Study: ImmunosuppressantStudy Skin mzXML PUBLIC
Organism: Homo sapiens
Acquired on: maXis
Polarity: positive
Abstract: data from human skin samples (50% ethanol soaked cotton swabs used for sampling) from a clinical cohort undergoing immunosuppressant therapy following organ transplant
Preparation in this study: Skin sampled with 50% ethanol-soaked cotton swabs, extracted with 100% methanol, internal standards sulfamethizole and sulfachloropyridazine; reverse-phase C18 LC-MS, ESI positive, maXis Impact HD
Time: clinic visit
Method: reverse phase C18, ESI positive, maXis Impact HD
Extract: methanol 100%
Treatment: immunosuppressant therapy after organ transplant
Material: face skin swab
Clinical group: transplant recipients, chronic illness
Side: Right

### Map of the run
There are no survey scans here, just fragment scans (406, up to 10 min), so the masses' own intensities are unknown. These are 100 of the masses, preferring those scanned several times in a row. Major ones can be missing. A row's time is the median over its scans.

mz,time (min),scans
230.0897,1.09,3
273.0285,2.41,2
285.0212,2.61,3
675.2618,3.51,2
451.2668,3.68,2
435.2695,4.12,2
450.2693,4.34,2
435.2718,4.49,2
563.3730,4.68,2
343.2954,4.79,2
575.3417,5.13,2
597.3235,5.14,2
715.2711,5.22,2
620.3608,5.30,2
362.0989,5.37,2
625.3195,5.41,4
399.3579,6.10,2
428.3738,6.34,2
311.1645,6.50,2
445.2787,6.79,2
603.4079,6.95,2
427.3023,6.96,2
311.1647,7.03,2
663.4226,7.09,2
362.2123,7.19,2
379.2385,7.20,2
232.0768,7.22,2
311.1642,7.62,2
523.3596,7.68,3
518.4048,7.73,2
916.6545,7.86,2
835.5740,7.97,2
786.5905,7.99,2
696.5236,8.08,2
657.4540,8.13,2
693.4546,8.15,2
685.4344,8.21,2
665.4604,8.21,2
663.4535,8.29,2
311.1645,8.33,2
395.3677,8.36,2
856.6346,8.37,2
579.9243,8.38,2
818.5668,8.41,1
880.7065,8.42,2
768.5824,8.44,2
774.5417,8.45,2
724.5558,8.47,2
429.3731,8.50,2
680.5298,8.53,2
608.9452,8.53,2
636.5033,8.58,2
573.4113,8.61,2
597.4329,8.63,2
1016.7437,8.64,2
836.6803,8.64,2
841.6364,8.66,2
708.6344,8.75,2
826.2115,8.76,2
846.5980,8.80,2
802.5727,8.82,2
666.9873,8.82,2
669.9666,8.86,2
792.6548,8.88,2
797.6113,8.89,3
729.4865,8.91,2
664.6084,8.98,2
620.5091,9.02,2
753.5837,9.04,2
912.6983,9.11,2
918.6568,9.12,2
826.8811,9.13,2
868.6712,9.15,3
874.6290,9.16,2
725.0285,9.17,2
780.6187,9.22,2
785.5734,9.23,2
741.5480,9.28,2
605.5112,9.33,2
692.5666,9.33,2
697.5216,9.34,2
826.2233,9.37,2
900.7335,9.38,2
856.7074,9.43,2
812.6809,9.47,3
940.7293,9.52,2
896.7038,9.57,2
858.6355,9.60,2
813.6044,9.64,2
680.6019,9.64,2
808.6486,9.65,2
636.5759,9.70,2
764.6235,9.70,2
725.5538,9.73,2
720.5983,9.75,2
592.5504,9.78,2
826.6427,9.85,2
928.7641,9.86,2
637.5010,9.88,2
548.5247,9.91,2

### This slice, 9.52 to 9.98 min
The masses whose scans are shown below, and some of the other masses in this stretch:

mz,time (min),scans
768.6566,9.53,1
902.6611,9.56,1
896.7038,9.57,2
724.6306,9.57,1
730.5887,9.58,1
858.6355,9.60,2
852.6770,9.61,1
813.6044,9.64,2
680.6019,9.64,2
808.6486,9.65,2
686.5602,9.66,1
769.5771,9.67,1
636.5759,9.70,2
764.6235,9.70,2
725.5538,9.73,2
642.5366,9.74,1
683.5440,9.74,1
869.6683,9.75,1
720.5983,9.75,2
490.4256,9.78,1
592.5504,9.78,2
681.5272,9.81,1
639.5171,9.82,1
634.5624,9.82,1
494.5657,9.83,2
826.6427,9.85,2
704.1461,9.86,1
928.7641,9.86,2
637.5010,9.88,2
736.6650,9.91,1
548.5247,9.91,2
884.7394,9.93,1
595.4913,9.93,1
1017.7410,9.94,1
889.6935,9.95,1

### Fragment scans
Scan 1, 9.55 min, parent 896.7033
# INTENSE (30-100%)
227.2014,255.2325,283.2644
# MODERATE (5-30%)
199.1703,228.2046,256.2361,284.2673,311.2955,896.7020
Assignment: Tentatively CCCCCCCCCCCCCCCC(=O)OCCOCCOCCOCCOCCOCCOCCOCCOCCOCCOC(=O)CCCCCCCCCCC or a related isomer (C48H94O13, [M+NH4]+). Class: Glycerolipids.
Peak formulas, by exact mass:
  896.7020 precursor
  311.2955 C20H39O2+
  283.2644 C18H35O2+
  255.2325 C16H31O2+
  227.2014 C14H27O2+
  199.1703 C12H23O2+
Chance of each structure for C48H94O13 [M+NH4]+:
  CCCCCCCCCCCCCCCC(=O)OCCOCCOCCOCCOCCOCCOCCOCCOCCOCCOC(=O)CCCCCCCCCCC 0.33
  CCCCCCCCCCCCCCCCCC(=O)OCCOCCOCCOCCOCCOCCOCCOCCOCCOCCOC(=O)CCCCCCCCC 0.29
  other 0.38

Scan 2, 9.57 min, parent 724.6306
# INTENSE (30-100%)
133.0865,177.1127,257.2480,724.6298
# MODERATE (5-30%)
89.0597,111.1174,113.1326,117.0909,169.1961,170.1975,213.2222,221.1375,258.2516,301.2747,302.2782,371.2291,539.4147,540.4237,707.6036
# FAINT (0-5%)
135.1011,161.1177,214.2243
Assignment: Likely formula C40H82O9 ([M+NH4]+, ion C40H86NO9+).
Peak formulas, by exact mass:
  724.6298 precursor
  707.6036 C40H83O9+ (loss of NH3)
  539.4147 C28H59O9+ (loss of C12H27N)
  371.2291 C16H35O9+
  301.2747 C18H37O3+
  257.2480 C16H33O2+
  213.2222 C14H29O+
  169.1961 C12H25+
  161.1177 C8H17O3+
  135.1011 C6H15O3+
  117.0909 C6H13O2+
  113.1326 C8H17+
  111.1174 C8H15+
Chance of each structure for C40H82O9 [M+NH4]+:
  CCCCCCCCCCCCOCCOCCOCCOCCOCCOCCOCCOCCOCCCCCCCCCCCC 0.49
  other 0.51

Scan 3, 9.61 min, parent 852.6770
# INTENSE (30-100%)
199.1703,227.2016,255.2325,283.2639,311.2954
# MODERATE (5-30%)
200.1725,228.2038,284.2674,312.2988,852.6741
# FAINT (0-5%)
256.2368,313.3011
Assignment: Tentatively CCCCCCCCCCCCCCCCCC(=O)OCCOCCOCCOCCOCCOCCOCCOCCOCCOC(=O)CCCCCCCCC or a related isomer (C46H90O12, [M+NH4]+). Class: Glycerolipids.
Peak formulas, by exact mass:
  852.6741 precursor
  311.2954 C20H39O2+
  283.2639 C18H35O2+
  255.2325 C16H31O2+
  227.2016 C14H27O2+
  199.1703 C12H23O2+

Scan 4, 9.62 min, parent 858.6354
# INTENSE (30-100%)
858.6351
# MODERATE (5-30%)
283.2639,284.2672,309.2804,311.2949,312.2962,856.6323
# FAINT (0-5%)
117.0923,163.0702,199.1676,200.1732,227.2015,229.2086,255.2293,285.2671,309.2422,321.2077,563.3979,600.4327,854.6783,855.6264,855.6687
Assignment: Best ion formula, uncertain: C46H90NaO12+. The selected precursor is its M+1 isotope peak.

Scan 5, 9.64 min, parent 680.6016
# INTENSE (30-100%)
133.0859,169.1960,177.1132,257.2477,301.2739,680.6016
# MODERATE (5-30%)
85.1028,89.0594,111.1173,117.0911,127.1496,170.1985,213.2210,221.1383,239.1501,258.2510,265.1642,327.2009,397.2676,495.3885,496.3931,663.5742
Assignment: Tentatively CCCCCCCCCCCCOCCOCCOCCOCCOCCOCCOCCOCCCCCCCCCCCC or a related isomer (C38H78O8, [M+NH4]+). Class: Organooxygen compounds.
Peak formulas, by exact mass:
  680.6016 precursor
  663.5742 C38H79O8+ (loss of NH3)
  495.3885 C26H55O8+ (loss of C12H27N)
  327.2009 C14H31O8+
  301.2739 C18H37O3+
  265.1642 C12H25O6+
  257.2477 C16H33O2+
  239.1501 C10H23O6+
  213.2210 C14H29O+
  169.1960 C12H25+
  117.0911 C6H13O2+
  111.1173 C8H15+

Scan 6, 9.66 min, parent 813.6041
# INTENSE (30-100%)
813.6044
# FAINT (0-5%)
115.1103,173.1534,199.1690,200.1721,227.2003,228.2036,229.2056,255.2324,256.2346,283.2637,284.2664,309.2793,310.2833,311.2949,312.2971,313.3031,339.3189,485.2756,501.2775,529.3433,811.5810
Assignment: Best ion formula, uncertain: C44H86NaO11+. This ion alone may not settle the call.

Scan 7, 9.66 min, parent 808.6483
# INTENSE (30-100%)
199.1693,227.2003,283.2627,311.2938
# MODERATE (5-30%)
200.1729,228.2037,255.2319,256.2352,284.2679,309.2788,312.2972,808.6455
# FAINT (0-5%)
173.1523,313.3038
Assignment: Likely formula C44H86O11 ([M+NH4]+, ion C44H90NO11+). This scan alone may not settle the call.
Peak formulas, by exact mass:
  808.6455 precursor
  311.2938 C20H39O2+
  309.2788 C20H37O2+
  283.2627 C18H35O2+
  255.2319 C16H31O2+
  227.2003 C14H27O2+
  199.1693 C12H23O2+
Chance of each structure for C44H86O11 [M+NH4]+:
  CCCCCCCCCCCCCCCC(=O)OCCOCCOCCOCCOCCOCCOCCOCCOC(=O)CCCCCCCCCCC 0.45
  CCCCCCCCCCCCCCCCCC(=O)OCCOCCOCCOCCOCCOCCOCCOCCOC(=O)CCCCCCCCC 0.03
  other 0.52

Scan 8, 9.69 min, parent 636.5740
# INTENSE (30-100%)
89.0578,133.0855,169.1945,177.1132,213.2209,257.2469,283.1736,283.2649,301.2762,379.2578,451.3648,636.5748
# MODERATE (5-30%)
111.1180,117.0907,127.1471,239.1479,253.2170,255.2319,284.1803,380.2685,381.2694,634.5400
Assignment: The ion is C36H78NO7+. Class: Organooxygen compounds.
Peak formulas, by exact mass:
  636.5748 precursor
  451.3648 C24H51O7+ (loss of C12H27N)
  301.2762 C21H35N+•
  283.2649 C18H35O2+
  283.1736 C12H27O7+
  257.2469 C16H33O2+
  255.2319 C16H31O2+
  253.2170 C16H29O2+
  239.1479 C10H23O6+
  213.2209 C14H29O+
  169.1945 C12H25+
  117.0907 C6H13O2+

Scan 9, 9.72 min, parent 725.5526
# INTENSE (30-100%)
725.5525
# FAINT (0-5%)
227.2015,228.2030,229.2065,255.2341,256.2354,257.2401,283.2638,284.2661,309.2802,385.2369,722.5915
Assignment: Tentatively CCCCCCCCCCCCCCCC(=O)OCCOCCOCCOCCOCCOCCOC(=O)CCCCCCCCCCC or a related isomer (C40H78O9, [M+Na]+).

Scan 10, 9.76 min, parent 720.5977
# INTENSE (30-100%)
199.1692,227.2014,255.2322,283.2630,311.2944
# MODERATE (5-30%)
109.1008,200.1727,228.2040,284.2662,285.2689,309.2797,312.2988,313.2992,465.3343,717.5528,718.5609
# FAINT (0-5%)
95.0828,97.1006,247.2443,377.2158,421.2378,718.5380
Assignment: Appears at about the same time as scan 9, and together they fit one molecule, C40H78O9, as [M+Na]+ there and [M+NH4]+ here. [M+NH4]+ of C40H78O9; probably CCCCCCCCCCCCCCCC(=O)OCCOCCOCCOCCOCCOCCOC(=O)CCCCCCCCCCC or a near isomer.
Peak formulas, by exact mass:
  377.2158 C18H33O8+
  311.2944 C20H39O2+
  309.2797 C20H37O2+
  283.2630 C18H35O2+
  255.2322 C16H31O2+
  227.2014 C14H27O2+
  199.1692 C12H23O2+
  109.1008 C8H13+
  97.1006 C7H13+

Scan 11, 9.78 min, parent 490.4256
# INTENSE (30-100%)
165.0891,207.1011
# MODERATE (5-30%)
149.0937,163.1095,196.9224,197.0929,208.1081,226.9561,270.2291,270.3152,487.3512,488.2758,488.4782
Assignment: The ion is C31H56NO3+. Much of the strong signal is not assigned to this ion.

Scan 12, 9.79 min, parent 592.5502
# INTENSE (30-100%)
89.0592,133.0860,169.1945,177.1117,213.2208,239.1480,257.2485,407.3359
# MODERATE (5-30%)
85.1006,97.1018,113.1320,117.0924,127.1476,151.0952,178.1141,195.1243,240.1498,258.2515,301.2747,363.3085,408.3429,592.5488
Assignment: Likely formula C34H70O6 ([M+NH4]+, ion C34H74NO6+).
Peak formulas, by exact mass:
  592.5488 precursor
  407.3359 C22H47O6+ (loss of C12H27N)
  363.3085 C20H43O5+
  301.2747 C18H37O3+
  257.2485 C16H33O2+
  239.1480 C10H23O6+
  213.2208 C14H29O+
  169.1945 C12H25+
  127.1476 C9H19+
  113.1320 C8H17+
  97.1018 C7H13+
  85.1006 C6H13+
Chance of each structure for C34H70O6 [M+NH4]+:
  CCCCCCCCCCCCOCCOCCOCCOCCOCCOCCCCCCCCCCCC 0.49
  other 0.51

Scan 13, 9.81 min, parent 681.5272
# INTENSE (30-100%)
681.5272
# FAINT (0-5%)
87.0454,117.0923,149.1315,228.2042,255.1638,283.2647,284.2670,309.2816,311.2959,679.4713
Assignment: The ion is C38H74NaO8+. This ion alone may not settle the call.

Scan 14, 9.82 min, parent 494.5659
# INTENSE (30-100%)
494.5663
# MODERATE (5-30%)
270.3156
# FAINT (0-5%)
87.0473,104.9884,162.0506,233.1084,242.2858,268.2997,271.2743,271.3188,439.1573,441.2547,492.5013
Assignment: Tentatively Dihexadecyldimethylammonium, CCCCCCCCCCCCCCCC[N+](C)(C)CCCCCCCCCCCCCCCC or a related isomer (C34H72N, [M]+).

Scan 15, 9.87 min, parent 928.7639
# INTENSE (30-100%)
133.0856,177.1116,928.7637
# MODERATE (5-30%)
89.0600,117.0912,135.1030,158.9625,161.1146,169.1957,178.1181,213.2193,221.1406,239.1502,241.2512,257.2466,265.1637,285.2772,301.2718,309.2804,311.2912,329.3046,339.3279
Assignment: The ion is C50H106NO13+. Class: Organooxygen compounds.
Peak formulas, by exact mass:
  928.7637 precursor
  339.3279 C22H43O2+
  329.3046 C20H41O3+
  309.2804 C20H37O2+
  285.2772 C18H37O2+
  265.1637 C12H25O6+
  257.2466 C16H33O2+
  241.2512 C16H33O+
  239.1502 C10H23O6+
  169.1957 C12H25+
  117.0912 C6H13O2+

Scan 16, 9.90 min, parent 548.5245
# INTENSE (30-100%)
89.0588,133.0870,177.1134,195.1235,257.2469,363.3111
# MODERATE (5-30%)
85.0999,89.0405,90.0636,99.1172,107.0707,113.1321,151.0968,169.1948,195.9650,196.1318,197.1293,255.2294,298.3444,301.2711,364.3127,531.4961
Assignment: Tentatively 1-[2-[2-[2-(2-dodecoxyethoxy)ethoxy]ethoxy]ethoxy]dodecane, CCCCCCCCCCCCOCCOCCOCCOCCOCCCCCCCCCCCC or a related isomer (C32H66O5, [M+NH4]+).
Peak formulas, by exact mass:
  531.4961 C32H67O5+ (loss of NH3)
  363.3111 C20H43O5+ (loss of C12H27N)
  257.2469 C16H33O2+
  195.1235 C8H19O5+
  169.1948 C12H25+
  151.0968 C6H15O4+
  113.1321 C8H17+
  107.0707 C4H11O3+
  99.1172 C7H15+

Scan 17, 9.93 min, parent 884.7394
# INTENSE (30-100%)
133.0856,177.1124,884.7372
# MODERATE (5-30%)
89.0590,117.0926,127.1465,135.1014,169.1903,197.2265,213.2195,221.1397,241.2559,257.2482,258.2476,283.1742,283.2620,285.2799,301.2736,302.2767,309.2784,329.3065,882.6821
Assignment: Best ion formula, uncertain: C48H102NO12+.
Peak formulas, by exact mass:
  884.7372 precursor
  329.3065 C20H41O3+
  309.2784 C20H37O2+
  301.2736 C18H37O3+
  285.2799 C18H37O2+
  283.2620 C18H35O2+
  283.1742 C12H27O7+
  257.2482 C16H33O2+
  197.2265 C14H29+
  135.1014 C6H15O3+
Chance of each structure for C48H98O12 [M+NH4]+:
  CCCCCCCCCCCCCCCCOCCOCCOCCOCCOCCOCCOCCOCCOCCOCCOCCOCCCCCCCCCC 0.15
  CCCCCCCCCCCCCOCCOCCOCCOCCOCCOCCOCCOCCOCCOCCOCCOCCCCCCCCCCCCC 0.11
  CCCCCCCCCCCCCCCCCCOCCOCCOCCOCCOCCOCCOCCOCCOCCOCCOCCOCCCCCCCC 0.04
  other 0.70

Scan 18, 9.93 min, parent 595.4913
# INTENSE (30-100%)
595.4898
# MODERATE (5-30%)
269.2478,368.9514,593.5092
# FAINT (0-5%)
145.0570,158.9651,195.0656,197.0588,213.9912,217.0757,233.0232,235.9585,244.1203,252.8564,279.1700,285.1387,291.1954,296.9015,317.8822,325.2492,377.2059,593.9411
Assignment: Best ion formula, uncertain: C34H68NaO6+. This ion alone may not settle the call.

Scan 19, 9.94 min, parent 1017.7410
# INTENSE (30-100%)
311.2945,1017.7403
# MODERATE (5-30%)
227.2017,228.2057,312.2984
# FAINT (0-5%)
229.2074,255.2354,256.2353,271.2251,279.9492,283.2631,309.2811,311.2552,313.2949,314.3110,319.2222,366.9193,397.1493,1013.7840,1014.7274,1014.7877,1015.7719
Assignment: [M+Na]+ of C54H106O15; probably CCCCCCCCCCCCCCCCCC(=O)OCCOCCOCCOCCOCCOCCOCCOCCOCCOCCOCCOCCOC(=O)CCCCCCCCCCC or a near isomer. Class: Glycerolipids. This ion alone may not settle the call.
Peak formulas, by exact mass:
  1017.7403 precursor
  311.2945 C20H39O2+
  311.2552 C17H36NaO3+
  283.2631 C18H35O2+
  271.2251 C16H31O3+
  227.2017 C14H27O2+

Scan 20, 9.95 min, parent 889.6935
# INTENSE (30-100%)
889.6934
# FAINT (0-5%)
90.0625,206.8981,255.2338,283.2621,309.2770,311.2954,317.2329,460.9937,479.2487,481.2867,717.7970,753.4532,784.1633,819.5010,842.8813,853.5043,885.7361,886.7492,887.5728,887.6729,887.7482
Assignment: Best ion formula, uncertain: C48H98NaO12+. This ion alone may not settle the call.

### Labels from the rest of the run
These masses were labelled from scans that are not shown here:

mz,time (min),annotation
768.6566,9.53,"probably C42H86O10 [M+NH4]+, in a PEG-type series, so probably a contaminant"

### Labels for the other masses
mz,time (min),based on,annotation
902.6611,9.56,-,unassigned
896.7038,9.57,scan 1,"tentatively CCCCCCCCCCCCCCCC(=O)OCCOCCOCCOCCOCCOCCOCCOCCOCCOCCOC(=O)CCCCCCCCCCC or an isomer, C48H94O13 [M+NH4]+, usually a lab contaminant"
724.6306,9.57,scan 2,"probably C40H82O9 [M+NH4]+, in a PEG-type series, so probably a contaminant"
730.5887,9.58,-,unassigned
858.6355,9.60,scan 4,perhaps an isotope peak of C46H90NaO12+
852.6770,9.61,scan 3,"tentatively CCCCCCCCCCCCCCCCCC(=O)OCCOCCOCCOCCOCCOCCOCCOCCOCCOC(=O)CCCCCCCCC or an isomer, C46H90O12 [M+NH4]+, usually a lab contaminant"
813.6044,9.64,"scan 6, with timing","probably [M+Na]+ of the molecule that gives 808.6486 (C44H86O11), in a PEG-type series, so probably a contaminant"
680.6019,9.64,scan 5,"tentatively CCCCCCCCCCCCOCCOCCOCCOCCOCCOCCOCCOCCCCCCCCCCCC or an isomer, C38H78O8 [M+NH4]+, usually a lab contaminant"
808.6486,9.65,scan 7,"probably C44H86O11 [M+NH4]+, in a PEG-type series, so probably a contaminant"
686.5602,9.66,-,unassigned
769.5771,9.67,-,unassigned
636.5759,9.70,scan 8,"C36H78NO7+, in a PEG-type series, so probably a contaminant"
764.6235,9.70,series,"likely an ethoxylated polymer, one of a series with steps of C2H4O"
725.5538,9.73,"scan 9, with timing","probably [M+Na]+ of the molecule that gives 720.5983 (C40H78O9), usually a lab contaminant"
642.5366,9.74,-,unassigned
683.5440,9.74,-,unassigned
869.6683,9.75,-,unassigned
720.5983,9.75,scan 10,"likely CCCCCCCCCCCCCCCC(=O)OCCOCCOCCOCCOCCOCCOC(=O)CCCCCCCCCCC or an isomer, C40H78O9 [M+NH4]+, usually a lab contaminant"
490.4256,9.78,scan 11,probably C31H56NO3+ (the spectrum may be mixed)
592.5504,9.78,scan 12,"probably C34H70O6 [M+NH4]+, in a PEG-type series, so probably a contaminant"
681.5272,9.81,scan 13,probably C38H74NaO8+
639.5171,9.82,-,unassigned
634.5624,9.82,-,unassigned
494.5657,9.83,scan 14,"tentatively Dihexadecyldimethylammonium or an isomer, C34H72N [M]+, usually a lab contaminant"
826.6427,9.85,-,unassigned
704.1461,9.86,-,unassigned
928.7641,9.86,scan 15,C50H106NO13+
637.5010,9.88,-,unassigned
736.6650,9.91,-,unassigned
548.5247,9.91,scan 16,"tentatively 1-[2-[2-[2-(2-dodecoxyethoxy)ethoxy]ethoxy]ethoxy]dodecane or an isomer, C32H66O5 [M+NH4]+, usually a lab contaminant"
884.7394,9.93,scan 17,tentatively C48H102NO12+
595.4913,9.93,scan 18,tentatively C34H68NaO6+
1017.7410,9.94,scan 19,"likely CCCCCCCCCCCCCCCCCC(=O)OCCOCCOCCOCCOCCOCCOCCOCCOCCOCCOCCOCCOC(=O)CCCCCCCCCCC or an isomer, C54H106O15 [M+Na]+, usually a lab contaminant"
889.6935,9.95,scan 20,tentatively C48H98NaO12+

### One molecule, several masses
- At 9.65 min, 2 masses probably come from one molecule, C44H86O11, in a PEG-type series, so probably a contaminant: 808.6486 [M+NH4]+ and 813.6044 [M+Na]+.
- At 9.75 min, 2 masses probably come from one molecule, likely CCCCCCCCCCCCCCCC(=O)OCCOCCOCCOCCOCCOCCOC(=O)CCCCCCCCCCC or an isomer (C40H78O9), usually a lab contaminant: 720.5983 [M+NH4]+ and 725.5538 [M+Na]+.